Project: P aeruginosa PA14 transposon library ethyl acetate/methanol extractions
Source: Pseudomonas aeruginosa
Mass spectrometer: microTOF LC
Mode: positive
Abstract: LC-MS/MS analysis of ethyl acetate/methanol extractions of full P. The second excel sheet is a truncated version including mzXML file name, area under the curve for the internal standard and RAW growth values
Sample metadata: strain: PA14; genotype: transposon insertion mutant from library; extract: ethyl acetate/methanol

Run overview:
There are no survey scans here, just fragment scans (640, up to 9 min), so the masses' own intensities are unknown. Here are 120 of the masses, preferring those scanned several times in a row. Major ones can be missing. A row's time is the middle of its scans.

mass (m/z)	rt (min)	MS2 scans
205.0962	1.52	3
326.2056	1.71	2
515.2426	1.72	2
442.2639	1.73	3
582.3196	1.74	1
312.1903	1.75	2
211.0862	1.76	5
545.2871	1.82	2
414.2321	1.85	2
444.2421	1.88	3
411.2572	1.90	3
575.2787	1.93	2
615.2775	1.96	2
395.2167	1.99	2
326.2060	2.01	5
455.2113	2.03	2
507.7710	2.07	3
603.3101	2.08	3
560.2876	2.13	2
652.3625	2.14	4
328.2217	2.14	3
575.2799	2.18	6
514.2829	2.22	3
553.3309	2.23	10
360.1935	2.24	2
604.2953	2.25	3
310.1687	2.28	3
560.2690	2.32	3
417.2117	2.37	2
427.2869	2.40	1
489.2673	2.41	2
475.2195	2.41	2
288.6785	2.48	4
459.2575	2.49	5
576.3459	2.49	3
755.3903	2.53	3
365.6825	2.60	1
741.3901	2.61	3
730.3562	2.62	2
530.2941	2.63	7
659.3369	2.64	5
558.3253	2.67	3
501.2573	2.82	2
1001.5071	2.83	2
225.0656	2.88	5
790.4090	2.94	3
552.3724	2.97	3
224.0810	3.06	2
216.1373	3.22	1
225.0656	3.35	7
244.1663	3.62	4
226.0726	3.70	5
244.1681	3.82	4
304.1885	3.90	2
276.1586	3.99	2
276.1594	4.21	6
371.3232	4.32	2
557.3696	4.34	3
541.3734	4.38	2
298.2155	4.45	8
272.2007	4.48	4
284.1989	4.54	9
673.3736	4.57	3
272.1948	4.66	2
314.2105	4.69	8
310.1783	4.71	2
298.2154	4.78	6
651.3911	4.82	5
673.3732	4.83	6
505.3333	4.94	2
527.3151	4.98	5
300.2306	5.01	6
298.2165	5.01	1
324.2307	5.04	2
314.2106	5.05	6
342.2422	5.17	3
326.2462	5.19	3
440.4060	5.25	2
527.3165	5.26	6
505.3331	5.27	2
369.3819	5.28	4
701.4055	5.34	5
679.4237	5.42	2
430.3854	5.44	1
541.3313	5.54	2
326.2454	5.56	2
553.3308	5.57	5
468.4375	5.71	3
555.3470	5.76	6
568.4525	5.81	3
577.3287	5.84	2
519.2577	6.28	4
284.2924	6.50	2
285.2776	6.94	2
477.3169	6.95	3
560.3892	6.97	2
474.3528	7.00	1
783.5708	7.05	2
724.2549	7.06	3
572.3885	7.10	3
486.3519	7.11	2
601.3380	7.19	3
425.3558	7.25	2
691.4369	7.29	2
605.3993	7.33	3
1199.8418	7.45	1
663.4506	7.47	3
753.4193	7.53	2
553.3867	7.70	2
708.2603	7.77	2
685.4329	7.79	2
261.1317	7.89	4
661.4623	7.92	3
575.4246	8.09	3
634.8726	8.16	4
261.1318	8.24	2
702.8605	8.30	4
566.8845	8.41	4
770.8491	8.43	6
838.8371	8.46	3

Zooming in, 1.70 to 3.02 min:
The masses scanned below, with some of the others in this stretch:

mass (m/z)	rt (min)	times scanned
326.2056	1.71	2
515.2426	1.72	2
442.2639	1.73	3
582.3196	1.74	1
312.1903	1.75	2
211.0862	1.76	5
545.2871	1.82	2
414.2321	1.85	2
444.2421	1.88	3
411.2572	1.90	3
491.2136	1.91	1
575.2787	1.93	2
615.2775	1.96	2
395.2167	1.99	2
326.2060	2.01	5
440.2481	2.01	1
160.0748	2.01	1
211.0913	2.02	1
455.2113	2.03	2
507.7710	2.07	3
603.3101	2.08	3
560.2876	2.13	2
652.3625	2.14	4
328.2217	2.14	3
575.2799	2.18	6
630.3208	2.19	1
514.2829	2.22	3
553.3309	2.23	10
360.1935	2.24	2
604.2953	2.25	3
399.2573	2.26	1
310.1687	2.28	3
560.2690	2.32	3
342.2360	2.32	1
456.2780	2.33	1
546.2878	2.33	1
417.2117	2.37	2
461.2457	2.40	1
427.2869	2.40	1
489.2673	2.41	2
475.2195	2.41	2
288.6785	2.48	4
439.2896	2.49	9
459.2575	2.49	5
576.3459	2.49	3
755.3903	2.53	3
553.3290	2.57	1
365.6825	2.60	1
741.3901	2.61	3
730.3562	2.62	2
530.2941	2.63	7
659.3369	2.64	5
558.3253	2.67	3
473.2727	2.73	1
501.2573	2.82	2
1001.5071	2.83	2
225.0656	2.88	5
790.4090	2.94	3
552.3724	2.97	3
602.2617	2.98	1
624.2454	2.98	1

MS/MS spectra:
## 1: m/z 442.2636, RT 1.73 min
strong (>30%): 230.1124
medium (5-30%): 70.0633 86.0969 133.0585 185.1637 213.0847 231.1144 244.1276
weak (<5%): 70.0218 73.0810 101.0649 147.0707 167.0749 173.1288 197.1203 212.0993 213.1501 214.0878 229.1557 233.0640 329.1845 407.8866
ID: Likely formula C20H35N5O6 ([M+H]+, ion C20H36N5O6+).
Possible structures for C20H35N5O6 [M+H]+ (probability):
  CCC(C)C(N)C(=O)NC(C(=O)N1CCCC1C(=O)NC(CC(N)=O)C(=O)O)C(C)C (in silico) 0.10
  CC(C)CC(N)C(=O)NC(C(=O)N1CCCC1C(=O)NC(CC(N)=O)C(=O)O)C(C)C (in silico) 0.07
  something else 0.83
Annotated peaks:
  70.0633 C4H8N+
  86.0969 C5H12N+
  185.1637 C10H21N2O+
  230.1124 C9H16N3O4+

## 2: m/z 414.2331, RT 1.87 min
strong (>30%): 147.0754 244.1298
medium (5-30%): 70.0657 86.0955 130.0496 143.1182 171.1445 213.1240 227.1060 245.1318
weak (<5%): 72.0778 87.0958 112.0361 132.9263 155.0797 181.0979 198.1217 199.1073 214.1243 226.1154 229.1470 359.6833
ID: Likely formula C18H31N5O6 ([M+H]+, ion C18H32N5O6+). Likely class: Polypeptides.
Possible structures for C18H31N5O6 [M+H]+ (probability):
  CCC(C)C(NC(=O)CN)C(=O)N1CCCC1C(=O)NC(CCC(N)=O)C(=O)O (in silico) 0.11
  CC(C)CC(NC(=O)CN)C(=O)N1CCCC1C(=O)NC(CCC(N)=O)C(=O)O (in silico) 0.05
  something else 0.84
Annotated peaks:
  70.0657 C4H8N+
  86.0955 C5H12N+
  130.0496 C5H8NO3+
  143.1182 C7H15N2O+
  147.0754 C5H11N2O3+
  199.1073 C9H15N2O3+
  213.1240 C10H17N2O3+
  227.1060 C15H15O2+
  244.1298 C10H18N3O4+

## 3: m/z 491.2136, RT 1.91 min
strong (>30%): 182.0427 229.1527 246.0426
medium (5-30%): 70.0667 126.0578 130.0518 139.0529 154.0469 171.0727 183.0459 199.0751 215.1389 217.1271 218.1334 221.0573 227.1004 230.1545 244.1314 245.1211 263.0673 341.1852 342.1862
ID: Likely formula C20H34N4O8S ([M+H]+, ion C20H35N4O8S+). Likely class: Polypeptides.
Annotated peaks:
  70.0667 C4H8N+
  215.1389 C10H19N2O3+
  218.1334 C9H20N3OS+
  229.1527 C11H21N2O3+
  245.1211 C12H21O3S+
  246.0426 C9H12NO5S+

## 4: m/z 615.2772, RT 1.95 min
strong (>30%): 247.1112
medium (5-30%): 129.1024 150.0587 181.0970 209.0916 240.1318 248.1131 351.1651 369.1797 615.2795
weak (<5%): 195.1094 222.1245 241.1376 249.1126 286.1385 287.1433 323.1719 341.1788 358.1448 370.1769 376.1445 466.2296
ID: Likely formula C26H42N6O9S ([M+H]+, ion C26H43N6O9S+). Likely class: Polypeptides.
Possible structures for C26H42N6O9S [M+H]+ (probability):
  CSCCC(NC(=O)C1CCCN1C(=O)C(CCC(=O)O)NC(=O)C(CCCCN)NC(=O)C1CCC(=O)N1)C(=O)O (in silico) 0.21
  something else 0.79
Annotated peaks:
  129.1024 C6H13N2O+
  150.0587 C5H12NO2S+
  181.0970 C9H13N2O2+
  195.1094 C5H15N4O4+
  209.0916 C10H13N2O3+
  615.2795 C26H43N6O9S+ (precursor)

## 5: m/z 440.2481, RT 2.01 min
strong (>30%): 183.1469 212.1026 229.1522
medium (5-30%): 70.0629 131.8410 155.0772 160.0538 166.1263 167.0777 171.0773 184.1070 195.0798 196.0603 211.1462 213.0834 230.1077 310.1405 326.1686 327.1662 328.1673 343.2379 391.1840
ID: Likely formula C20H33N5O6 ([M+H]+, ion C20H34N5O6+). A better scan would help confirm this.
Annotated peaks:
  171.0773 C7H11N2O3+
  184.1070 C8H14N3O2+
  195.0798 C14H11O+
  212.1026 C9H14N3O3+
  213.0834 C4H13N4O6+
  229.1522 C11H21N2O3+
  326.1686 C15H24N3O5+
  327.1662 C14H23N4O5+

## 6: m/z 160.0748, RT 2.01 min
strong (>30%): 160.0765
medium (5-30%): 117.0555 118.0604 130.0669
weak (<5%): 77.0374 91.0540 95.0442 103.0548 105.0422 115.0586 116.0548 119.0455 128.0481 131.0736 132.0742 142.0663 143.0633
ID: Likely formula C10H9NO ([M+H]+, ion C10H10NO+). A better scan would help confirm this.
Possible structures (probability):
  Hydroxymethylquinoline, Cc1cc(O)c2ccccc2n1 as [M+H]+ 0.32
  Echinopsine, C[n+]1ccc(O)c2ccccc21 as [M+H]+ 0.08
  something else 0.60
Annotated peaks:
  77.0374 C6H5+ loss of C4H5NO
  91.0540 C7H7+ loss of C3H3NO
  103.0548 C8H7+ loss of C2H3NO
  128.0481 C9H6N+ loss of CH4O
  130.0669 C9H8N+ loss of CH2O
  142.0663 C10H8N+ loss of H2O
  160.0765 C10H10NO+ (precursor)

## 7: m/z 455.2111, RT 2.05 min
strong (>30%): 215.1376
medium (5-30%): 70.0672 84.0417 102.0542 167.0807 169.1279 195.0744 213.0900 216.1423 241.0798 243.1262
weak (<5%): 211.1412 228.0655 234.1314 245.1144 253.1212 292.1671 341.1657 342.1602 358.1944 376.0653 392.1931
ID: Likely formula C20H30N4O8 ([M+H]+, ion C20H31N4O8+). A better scan would help confirm this.
Possible structures for C20H30N4O8 [M+H]+ (probability):
  CC(C)C(NC(=O)C1CCCN1C(=O)C(CCC(=O)O)NC(=O)C1CCC(=O)N1)C(=O)O (in silico) 0.16
  something else 0.84
Annotated peaks:
  102.0542 C4H8NO2+
  167.0807 C8H11N2O2+
  213.0900 C14H13O2+
  215.1376 C10H19N2O3+
  228.0655 C13H10NO3+
  243.1262 C13H15N4O+
  292.1671 C15H22N3O3+
  341.1657 C11H25N4O8+

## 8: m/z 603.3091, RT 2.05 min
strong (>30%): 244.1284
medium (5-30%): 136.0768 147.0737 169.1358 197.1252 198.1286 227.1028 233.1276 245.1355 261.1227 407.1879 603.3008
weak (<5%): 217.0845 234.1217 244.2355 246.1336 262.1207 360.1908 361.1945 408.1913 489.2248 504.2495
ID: [M+H]+ of C29H42N6O8; probably CC(C)C(N)C(=O)N1CCCC1C(=O)NC(Cc1ccc(O)cc1)C(=O)N1CCCC1C(=O)NC(CCC(N)=O)C(=O)O or a near isomer. Likely class: Polypeptides.
Annotated peaks:
  136.0768 C8H10NO+
  197.1252 C5H17N4O4+
  233.1276 C13H17N2O2+
  244.1284 C10H18N3O4+
  261.1227 C14H17N2O3+
  504.2495 C24H34N5O7+ loss of C5H9NO

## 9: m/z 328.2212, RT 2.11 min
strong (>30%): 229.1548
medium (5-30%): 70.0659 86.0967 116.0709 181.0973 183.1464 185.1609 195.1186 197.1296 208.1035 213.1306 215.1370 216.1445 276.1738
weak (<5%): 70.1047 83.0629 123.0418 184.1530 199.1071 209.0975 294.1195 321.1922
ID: Likely formula C16H29N3O4 ([M+H]+, ion C16H30N3O4+).
Possible structures for C16H29N3O4 [M+H]+ (probability):
  CCC(C)C(NC(=O)C1CCCN1C(=O)C(N)C(C)C)C(=O)O 0.15
  Diprotin B, CC(C)CC(NC(=O)C1CCCN1C(=O)C(N)C(C)C)C(=O)O 0.15
  something else 0.70
Annotated peaks:
  70.0659 C4H8N+
  86.0967 C5H12N+
  116.0709 C5H10NO2+
  123.0418 C2H7N2O4+
  181.0973 C9H13N2O2+
  195.1186 C15H15+
  197.1296 C10H17N2O2+
  199.1071 C9H15N2O3+
  215.1370 C10H19N2O3+
  229.1548 C11H21N2O3+ loss of C5H9NO
  276.1738 C15H22N3O2+

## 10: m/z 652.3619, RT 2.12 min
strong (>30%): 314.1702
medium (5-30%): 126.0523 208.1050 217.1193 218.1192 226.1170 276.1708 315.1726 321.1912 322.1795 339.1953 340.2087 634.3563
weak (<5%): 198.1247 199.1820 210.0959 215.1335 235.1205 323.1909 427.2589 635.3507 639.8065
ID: Likely formula C30H49N7O9 ([M+H]+, ion C30H50N7O9+). Likely class: Polypeptides.
Possible structures for C30H49N7O9 [M+H]+ (probability):
  CC(C)CC(NC(=O)C1CCCN1C(=O)C(N)CCC(N)=O)C(=O)N1CCCC1C(=O)N1CCCC1C(=O)NC(C(=O)O)C(C)O (in silico) 0.08
  CCC(C)C(NC(=O)C1CCCN1C(=O)C(N)CCC(N)=O)C(=O)N1CCCC1C(=O)N1CCCC1C(=O)NC(C(=O)O)C(C)O (in silico) 0.04
  something else 0.88
Annotated peaks:
  208.1050 C5H14N5O4+
  218.1192 C13H16NO2+
  276.1708 C15H22N3O2+
  634.3563 C30H48N7O8+ loss of H2O

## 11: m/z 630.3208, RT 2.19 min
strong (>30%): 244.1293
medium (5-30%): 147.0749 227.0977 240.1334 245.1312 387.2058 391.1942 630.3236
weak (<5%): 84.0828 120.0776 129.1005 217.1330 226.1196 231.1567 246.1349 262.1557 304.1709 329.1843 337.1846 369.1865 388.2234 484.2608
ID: Likely formula C30H43N7O8 ([M+H]+, ion C30H44N7O8+). Likely class: Polypeptides.
Possible structures for C30H43N7O8 [M+H]+ (probability):
  NCCCCC(NC(=O)C1CCC(=O)N1)C(=O)NC(Cc1ccccc1)C(=O)N1CCCC1C(=O)NC(CCC(N)=O)C(=O)O (in silico) 0.23
  something else 0.77
Annotated peaks:
  120.0776 C3H10N3O2+
  227.0977 C5H15N4O6+
  240.1334 C11H18N3O3+
  630.3236 C30H44N7O8+ (precursor)

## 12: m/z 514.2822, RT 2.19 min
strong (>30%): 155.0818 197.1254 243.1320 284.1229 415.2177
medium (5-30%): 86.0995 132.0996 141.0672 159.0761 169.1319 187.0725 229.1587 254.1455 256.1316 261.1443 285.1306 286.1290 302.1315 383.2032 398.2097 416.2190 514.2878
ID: Likely formula C23H39N5O8 ([M+H]+, ion C23H40N5O8+).
Possible structures for C23H39N5O8 [M+H]+ (probability):
  CC(C)CC(NC(=O)C(CCC(=O)O)NC(=O)CNC(=O)C1CCCN1C(=O)C(N)C(C)C)C(=O)O (in silico) 0.07
  CCC(C)C(NC(=O)C(CCC(=O)O)NC(=O)CNC(=O)C1CCCN1C(=O)C(N)C(C)C)C(=O)O (in silico) 0.04
  something else 0.89
Annotated peaks:
  141.0672 C6H9N2O2+
  155.0818 C7H11N2O2+
  159.0761 C6H11N2O3+
  187.0725 C7H11N2O4+
  197.1254 C5H17N4O4+
  229.1587 C16H21O+
  254.1455 C7H20N5O5+
  261.1443 C11H21N2O5+
  398.2097 C22H28N3O4+
  415.2177 C18H31N4O7+ loss of C5H9NO
  514.2878 C23H40N5O8+ (precursor)

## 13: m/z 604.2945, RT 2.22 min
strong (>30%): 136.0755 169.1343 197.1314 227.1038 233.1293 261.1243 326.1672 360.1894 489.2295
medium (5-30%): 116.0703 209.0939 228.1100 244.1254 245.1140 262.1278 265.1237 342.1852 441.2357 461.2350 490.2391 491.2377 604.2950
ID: [M+H]+ of C29H41N5O9; probably beta-casochemotide-1, CC(C)C(NC(=O)C1CCCN1C(=O)C(N)Cc1ccc(O)cc1)C(=O)NC(CCC(=O)O)C(=O)N1CCCC1C(=O)O or a near isomer. Likely class: Polypeptides.
Annotated peaks:
  116.0703 C5H10NO2+
  136.0755 C8H10NO+
  169.1343 C9H17N2O+
  197.1314 C15H17+
  227.1038 C10H15N2O4+
  233.1293 C13H17N2O2+
  244.1254 C5H18N5O6+
  245.1140 C10H17N2O5+
  265.1237 C18H17O2+
  461.2350 C23H33N4O6+
  489.2295 C24H33N4O7+
  491.2377 C25H35N2O8+
  604.2950 C29H42N5O9+ (precursor)

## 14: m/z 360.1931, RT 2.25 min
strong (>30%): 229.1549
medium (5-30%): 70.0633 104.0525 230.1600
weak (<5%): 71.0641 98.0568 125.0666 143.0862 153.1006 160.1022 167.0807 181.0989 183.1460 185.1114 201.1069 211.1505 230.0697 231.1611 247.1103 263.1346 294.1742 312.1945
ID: Likely formula C16H29N3O4S ([M+H]+, ion C16H30N3O4S+).
Possible structures for C16H29N3O4S [M+H]+ (probability):
  Met-Pro-Ile, CCC(C)C(NC(=O)C1CCCN1C(=O)C(N)CCSC)C(=O)O 0.26
  Met-Pro-Leu, CSCCC(N)C(=O)N1CCCC1C(=O)NC(CC(C)C)C(=O)O 0.21
  something else 0.53
Annotated peaks:
  70.0633 C4H8N+
  104.0525 C4H10NS+
  229.1549 C11H21N2O3+

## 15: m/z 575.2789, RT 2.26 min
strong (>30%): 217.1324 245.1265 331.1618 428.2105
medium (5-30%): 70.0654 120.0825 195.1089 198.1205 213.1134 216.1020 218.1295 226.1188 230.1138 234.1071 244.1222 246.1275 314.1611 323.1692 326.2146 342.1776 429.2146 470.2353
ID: [M+H]+ of C27H38N6O8; probably NC(=O)CCC(NC(=O)C1CCCN1C(=O)C1CCCN1C(=O)C(N)Cc1ccccc1)C(=O)NC(CO)C(=O)O or a near isomer. Likely class: Polypeptides.
Annotated peaks:
  70.0654 C4H8N+
  120.0825 C8H10N+
  195.1089 C5H15N4O4+
  216.1020 C13H14NO2+
  217.1324 C13H17N2O+
  218.1295 C12H16N3O+
  226.1188 C10H16N3O3+
  230.1138 C9H16N3O4+
  234.1071 C8H16N3O5+
  244.1222 C5H18N5O6+
  470.2353 C24H32N5O5+

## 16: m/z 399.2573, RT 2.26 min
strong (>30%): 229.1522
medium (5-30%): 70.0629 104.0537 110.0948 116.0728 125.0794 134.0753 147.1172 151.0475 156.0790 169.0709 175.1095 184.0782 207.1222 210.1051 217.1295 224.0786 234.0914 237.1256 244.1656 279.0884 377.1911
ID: Tentative composition C19H35N4O5+. A better scan would help confirm this.
Possible structures for C19H34N4O5 [M+H]+ (probability):
  CCC(C)C(NC(=O)C1CCCN1C(=O)C(NC(=O)C(C)N)C(C)C)C(=O)O 0.15
  something else 0.85
Annotated peaks:
  110.0948 C7H12N+
  147.1172 C11H15+
  156.0790 C11H10N+
  169.0709 C6H9N4O2+
  175.1095 C7H15N2O3+
  217.1295 C8H17N4O3+
  229.1522 C11H21N2O3+
  244.1656 C11H22N3O3+

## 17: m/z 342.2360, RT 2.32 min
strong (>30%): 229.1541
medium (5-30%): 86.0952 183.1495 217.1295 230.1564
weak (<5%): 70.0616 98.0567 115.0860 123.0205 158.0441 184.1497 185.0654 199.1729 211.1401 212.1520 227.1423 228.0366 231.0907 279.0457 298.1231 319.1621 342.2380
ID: [M+H]+ of C17H31N3O4: diprotin A, CCC(C)C(N)C(=O)N1CCCC1C(=O)NC(C(=O)O)C(C)CC, or an isomer much like it.
Possible structures for C17H31N3O4 [M+H]+ (probability):
  diprotin A, CCC(C)C(N)C(=O)N1CCCC1C(=O)NC(C(=O)O)C(C)CC 0.38
  Ile-Pro-Leu, CCC(C)C(N)C(=O)N1CCCC1C(=O)NC(CC(C)C)C(=O)O 0.06
  Leu-Pro-Ile, CCC(C)C(NC(=O)C1CCCN1C(=O)C(N)CC(C)C)C(=O)O 0.05
  something else 0.51
Annotated peaks:
  86.0952 C5H12N+
  183.1495 C10H19N2O+
  229.1541 C11H21N2O3+
  342.2380 C17H32N3O4+ (precursor)

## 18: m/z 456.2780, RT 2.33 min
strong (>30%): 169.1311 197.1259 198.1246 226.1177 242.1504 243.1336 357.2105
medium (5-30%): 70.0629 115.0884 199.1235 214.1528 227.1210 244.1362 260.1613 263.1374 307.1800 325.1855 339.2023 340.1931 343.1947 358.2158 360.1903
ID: Likely formula C21H37N5O6 ([M+H]+, ion C21H38N5O6+).
Possible structures for C21H37N5O6 [M+H]+ (probability):
  CC(C)CC(NC(=O)C(CCC(N)=O)NC(=O)C1CCCN1C(=O)C(N)C(C)C)C(=O)O (in silico) 0.15
  CCC(C)C(NC(=O)C(CCC(N)=O)NC(=O)C1CCCN1C(=O)C(N)C(C)C)C(=O)O (in silico) 0.05
  something else 0.80
Annotated peaks:
  115.0884 C5H11N2O+
  197.1259 C5H17N4O4+
  198.1246 C9H16N3O2+
  199.1235 C13H15N2+
  214.1528 C10H20N3O2+
  226.1177 C10H16N3O3+
  242.1504 C11H20N3O3+
  243.1336 C11H19N2O4+
  260.1613 C11H22N3O4+
  325.1855 C15H25N4O4+
  339.2023 C16H27N4O4+
  343.1947 C15H27N4O5+
  357.2105 C16H29N4O5+ loss of C5H9NO

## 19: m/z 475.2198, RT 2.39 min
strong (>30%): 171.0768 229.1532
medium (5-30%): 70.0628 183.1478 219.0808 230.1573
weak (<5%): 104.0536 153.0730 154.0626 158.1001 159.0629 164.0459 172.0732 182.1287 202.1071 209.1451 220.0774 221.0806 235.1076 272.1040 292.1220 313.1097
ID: Ion formula C20H35N4O7S+; adduct and structure open.
Annotated peaks:
  171.0768 C7H11N2O3+
  183.1478 C10H19N2O+
  229.1532 C11H21N2O3+

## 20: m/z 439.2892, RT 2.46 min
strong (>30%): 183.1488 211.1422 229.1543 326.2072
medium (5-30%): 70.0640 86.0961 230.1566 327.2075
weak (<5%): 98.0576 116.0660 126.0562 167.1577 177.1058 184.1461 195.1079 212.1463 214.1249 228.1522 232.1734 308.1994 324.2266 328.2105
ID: Likely formula C22H38N4O5 ([M+H]+, ion C22H39N4O5+). Likely class: Polypeptides.
Possible structures for C22H38N4O5 [M+H]+ (probability):
  CC(C)CC(N)C(=O)N1CCCC1C(=O)N1CCCC1C(=O)NC(CC(C)C)C(=O)O 0.13
  CCC(C)C(N)C(=O)N1CCCC1C(=O)N1CCCC1C(=O)NC(CC(C)C)C(=O)O (in silico) 0.06
  CCC(C)C(N)C(=O)N1CCCC1C(=O)N1CCCC1C(=O)NC(C(=O)O)C(C)CC (in silico) 0.05
  CCC(C)C(NC(=O)C1CCCN1C(=O)C1CCCN1C(=O)C(N)CC(C)C)C(=O)O (in silico) 0.04
  something else 0.72
Annotated peaks:
  70.0640 C4H8N+
  86.0961 C5H12N+
  183.1488 C10H19N2O+
  195.1079 C5H15N4O4+
  229.1543 C11H21N2O3+
  326.2072 C16H28N3O4+
  327.2075 C20H27N2O2+

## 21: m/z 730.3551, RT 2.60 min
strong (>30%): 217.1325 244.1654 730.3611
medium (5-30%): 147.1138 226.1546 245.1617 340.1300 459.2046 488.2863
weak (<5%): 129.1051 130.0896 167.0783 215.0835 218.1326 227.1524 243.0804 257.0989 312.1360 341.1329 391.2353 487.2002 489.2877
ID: Likely formula C35H51N7O8S ([M+H]+, ion C35H52N7O8S+).
Possible structures for C35H51N7O8S [M+H]+ (probability):
  CSCCC(NC(=O)C1CCC(=O)N1)C(=O)N1CCCC1C(=O)NC(Cc1ccccc1)C(=O)N1CCCC1C(=O)NC(CCCCN)C(=O)O (in silico) 0.23
  something else 0.77
Annotated peaks:
  147.1138 C6H15N2O2+
  217.1325 C13H17N2O+
  226.1546 C11H20N3O2+
  244.1654 C11H22N3O3+
  245.1617 C10H21N4O3+
  730.3611 C35H52N7O8S+ (precursor)

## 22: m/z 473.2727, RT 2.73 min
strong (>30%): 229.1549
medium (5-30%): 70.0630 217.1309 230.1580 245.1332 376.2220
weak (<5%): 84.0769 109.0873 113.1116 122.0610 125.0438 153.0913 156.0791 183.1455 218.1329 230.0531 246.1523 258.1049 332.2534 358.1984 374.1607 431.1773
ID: Likely formula C25H36N4O5 ([M+H]+, ion C25H37N4O5+). Likely class: Polypeptides.
Possible structures for C25H36N4O5 [M+H]+ (probability):
  CCC(C)C(NC(=O)C1CCCN1C(=O)C(Cc1ccccc1)NC(=O)C1CCCN1)C(=O)O (in silico) 0.19
  CC(C)CC(NC(=O)C1CCCN1C(=O)C(Cc1ccccc1)NC(=O)C1CCCN1)C(=O)O (in silico) 0.03
  something else 0.78
Annotated peaks:
  229.1549 C11H21N2O3+
  245.1332 C19H17+
  258.1049 C17H12N3+
  376.2220 C20H30N3O4+ loss of C5H7NO

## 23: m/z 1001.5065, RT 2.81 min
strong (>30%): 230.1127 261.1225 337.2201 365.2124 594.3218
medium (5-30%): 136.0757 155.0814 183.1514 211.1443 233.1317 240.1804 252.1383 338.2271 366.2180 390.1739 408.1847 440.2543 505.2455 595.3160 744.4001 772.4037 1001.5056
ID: Likely formula C50H68N10O12 ([M+H]+, ion C50H69N10O12+).
Possible structures for C50H68N10O12 [M+H]+ (probability):
  CCC(C)C(NC(=O)C1CCCN1C(=O)CNC(=O)C1CCCN1C(=O)C(Cc1ccccc1)NC(=O)C1CCCN1C(=O)C(N)Cc1ccc(O)cc1)C(=O)N1CCCC1C(=O)NC(CC(N)=O)C(=O)O 0.48
  something else 0.52
Annotated peaks:
  136.0757 C8H10NO+
  155.0814 C7H11N2O2+
  211.1443 C11H19N2O2+
  233.1317 C18H17+
  252.1383 C17H18NO+
  1001.5056 C50H69N10O12+ (precursor)

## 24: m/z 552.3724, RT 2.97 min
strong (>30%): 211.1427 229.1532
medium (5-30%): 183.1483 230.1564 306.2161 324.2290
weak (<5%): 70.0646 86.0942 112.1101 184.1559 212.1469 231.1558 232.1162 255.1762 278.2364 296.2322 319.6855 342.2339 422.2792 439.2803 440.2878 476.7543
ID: Likely formula C28H49N5O6 ([M+H]+, ion C28H50N5O6+).
Possible structures for C28H49N5O6 [M+H]+ (probability):
  CC(C)CC(N)C(=O)N1CCCC1C(=O)NC(CC(C)C)C(=O)N1CCCC1C(=O)NC(CC(C)C)C(=O)O 0.33
  CCC(C)C(N)C(=O)N1CCCC1C(=O)NC(C(=O)N1CCCC1C(=O)NC(C(=O)O)C(C)CC)C(C)CC (in silico) 0.10
  something else 0.57
Annotated peaks:
  70.0646 C4H8N+
  183.1483 C10H19N2O+
  229.1532 C11H21N2O3+
  324.2290 C17H30N3O3+

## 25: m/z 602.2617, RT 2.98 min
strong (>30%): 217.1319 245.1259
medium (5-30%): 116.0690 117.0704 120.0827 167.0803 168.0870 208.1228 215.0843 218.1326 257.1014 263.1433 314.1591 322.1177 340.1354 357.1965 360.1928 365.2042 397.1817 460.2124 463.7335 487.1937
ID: Likely formula C29H39N5O7S ([M+H]+, ion C29H40N5O7S+).
Possible structures for C29H39N5O7S [M+H]+ (probability):
  CSCCC(NC(=O)C1CCC(=O)N1)C(=O)N1CCCC1C(=O)NC(Cc1ccccc1)C(=O)N1CCCC1C(=O)O (in silico) 0.22
  something else 0.78
Annotated peaks:
  117.0704 C9H9+
  120.0827 C5H14NS+
  208.1228 C6H18N5OS+

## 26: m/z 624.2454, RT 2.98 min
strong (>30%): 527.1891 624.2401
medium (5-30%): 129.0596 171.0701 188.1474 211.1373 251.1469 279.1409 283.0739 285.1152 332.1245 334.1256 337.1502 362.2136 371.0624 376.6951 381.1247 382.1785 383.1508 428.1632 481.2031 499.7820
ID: Comes out with scan 25, and the two masses fit one molecule, C29H39N5O7S, as [M+H]+ there and [M+Na]+ here. So this ion is probably C29H39N5NaO7S+.
Annotated peaks:
  171.0701 C6H11N4S+
  188.1474 C10H22NS+
  624.2401 C29H39N5NaO7S+ (precursor)

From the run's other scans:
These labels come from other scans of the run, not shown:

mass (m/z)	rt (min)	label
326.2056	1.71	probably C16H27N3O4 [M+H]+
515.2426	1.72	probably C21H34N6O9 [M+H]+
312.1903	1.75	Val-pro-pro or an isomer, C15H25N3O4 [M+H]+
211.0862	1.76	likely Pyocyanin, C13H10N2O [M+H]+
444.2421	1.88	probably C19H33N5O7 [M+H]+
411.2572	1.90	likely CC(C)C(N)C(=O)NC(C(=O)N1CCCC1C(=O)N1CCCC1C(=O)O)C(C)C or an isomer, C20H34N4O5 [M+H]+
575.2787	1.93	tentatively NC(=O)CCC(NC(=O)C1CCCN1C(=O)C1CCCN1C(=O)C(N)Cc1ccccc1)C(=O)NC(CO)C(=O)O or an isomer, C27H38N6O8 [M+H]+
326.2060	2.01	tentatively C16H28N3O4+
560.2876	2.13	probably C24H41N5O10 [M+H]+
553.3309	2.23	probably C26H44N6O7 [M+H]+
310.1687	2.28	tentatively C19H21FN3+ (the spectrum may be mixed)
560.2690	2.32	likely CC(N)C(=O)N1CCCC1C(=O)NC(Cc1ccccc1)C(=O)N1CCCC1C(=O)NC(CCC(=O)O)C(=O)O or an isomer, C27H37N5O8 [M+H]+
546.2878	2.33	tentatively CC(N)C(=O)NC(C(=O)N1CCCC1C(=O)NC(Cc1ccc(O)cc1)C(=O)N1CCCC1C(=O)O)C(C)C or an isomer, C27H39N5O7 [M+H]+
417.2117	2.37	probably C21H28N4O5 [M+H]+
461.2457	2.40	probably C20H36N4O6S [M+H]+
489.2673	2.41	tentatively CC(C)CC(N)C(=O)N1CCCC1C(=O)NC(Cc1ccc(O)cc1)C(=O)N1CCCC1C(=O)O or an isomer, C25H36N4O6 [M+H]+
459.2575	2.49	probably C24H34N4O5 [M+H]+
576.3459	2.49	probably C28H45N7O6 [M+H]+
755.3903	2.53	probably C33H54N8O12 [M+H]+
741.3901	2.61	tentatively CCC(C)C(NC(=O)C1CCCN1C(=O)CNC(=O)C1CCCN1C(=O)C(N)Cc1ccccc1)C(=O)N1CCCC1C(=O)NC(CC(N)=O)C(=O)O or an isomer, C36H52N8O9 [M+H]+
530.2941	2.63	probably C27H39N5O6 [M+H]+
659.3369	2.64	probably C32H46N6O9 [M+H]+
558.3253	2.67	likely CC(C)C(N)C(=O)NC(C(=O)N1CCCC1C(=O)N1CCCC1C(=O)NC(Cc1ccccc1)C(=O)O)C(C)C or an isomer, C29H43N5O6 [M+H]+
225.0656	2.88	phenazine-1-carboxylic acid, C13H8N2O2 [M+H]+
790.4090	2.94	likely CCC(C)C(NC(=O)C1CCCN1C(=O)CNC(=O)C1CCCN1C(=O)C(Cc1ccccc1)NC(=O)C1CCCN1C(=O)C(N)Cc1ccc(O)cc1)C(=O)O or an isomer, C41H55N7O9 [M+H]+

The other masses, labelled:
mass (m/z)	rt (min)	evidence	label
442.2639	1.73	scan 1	probably C20H35N5O6 [M+H]+
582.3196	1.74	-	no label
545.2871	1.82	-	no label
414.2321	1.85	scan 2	probably C18H31N5O6 [M+H]+
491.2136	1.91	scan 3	probably C20H34N4O8S [M+H]+
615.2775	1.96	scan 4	probably C26H42N6O9S [M+H]+
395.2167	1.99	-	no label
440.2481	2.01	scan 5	probably C20H33N5O6 [M+H]+
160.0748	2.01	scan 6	probably C10H9NO [M+H]+
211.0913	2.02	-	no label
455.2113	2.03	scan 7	probably C20H30N4O8 [M+H]+
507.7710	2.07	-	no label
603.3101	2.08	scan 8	likely CC(C)C(N)C(=O)N1CCCC1C(=O)NC(Cc1ccc(O)cc1)C(=O)N1CCCC1C(=O)NC(CCC(N)=O)C(=O)O or an isomer, C29H42N6O8 [M+H]+
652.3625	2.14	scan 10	probably C30H49N7O9 [M+H]+
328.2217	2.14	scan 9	probably C16H29N3O4 [M+H]+
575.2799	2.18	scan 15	likely NC(=O)CCC(NC(=O)C1CCCN1C(=O)C1CCCN1C(=O)C(N)Cc1ccccc1)C(=O)NC(CO)C(=O)O or an isomer, C27H38N6O8 [M+H]+
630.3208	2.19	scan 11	probably C30H43N7O8 [M+H]+
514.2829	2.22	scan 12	probably C23H39N5O8 [M+H]+
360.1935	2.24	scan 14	probably C16H29N3O4S [M+H]+
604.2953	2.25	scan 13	likely beta-casochemotide-1 or an isomer, C29H41N5O9 [M+H]+
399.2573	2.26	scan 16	tentatively C19H35N4O5+
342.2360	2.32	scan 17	diprotin A or an isomer, C17H31N3O4 [M+H]+
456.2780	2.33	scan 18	probably C21H37N5O6 [M+H]+
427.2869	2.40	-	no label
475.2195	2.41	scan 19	C20H35N4O7S+
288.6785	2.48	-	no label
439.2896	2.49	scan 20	probably C22H38N4O5 [M+H]+
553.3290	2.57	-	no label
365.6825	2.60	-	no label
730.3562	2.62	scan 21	probably C35H51N7O8S [M+H]+
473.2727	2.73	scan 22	probably C25H36N4O5 [M+H]+
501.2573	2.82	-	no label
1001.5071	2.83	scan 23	probably C50H68N10O12 [M+H]+
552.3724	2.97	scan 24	probably C28H49N5O6 [M+H]+
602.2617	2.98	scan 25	probably C29H39N5O7S [M+H]+
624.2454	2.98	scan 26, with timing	probably [M+Na]+ of the molecule that gives 602.2617 (C29H39N5O7S)

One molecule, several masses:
- At 2.98 min, 2 masses probably come from one molecule, C29H39N5O7S: 602.2617 [M+H]+ and 624.2454 [M+Na]+.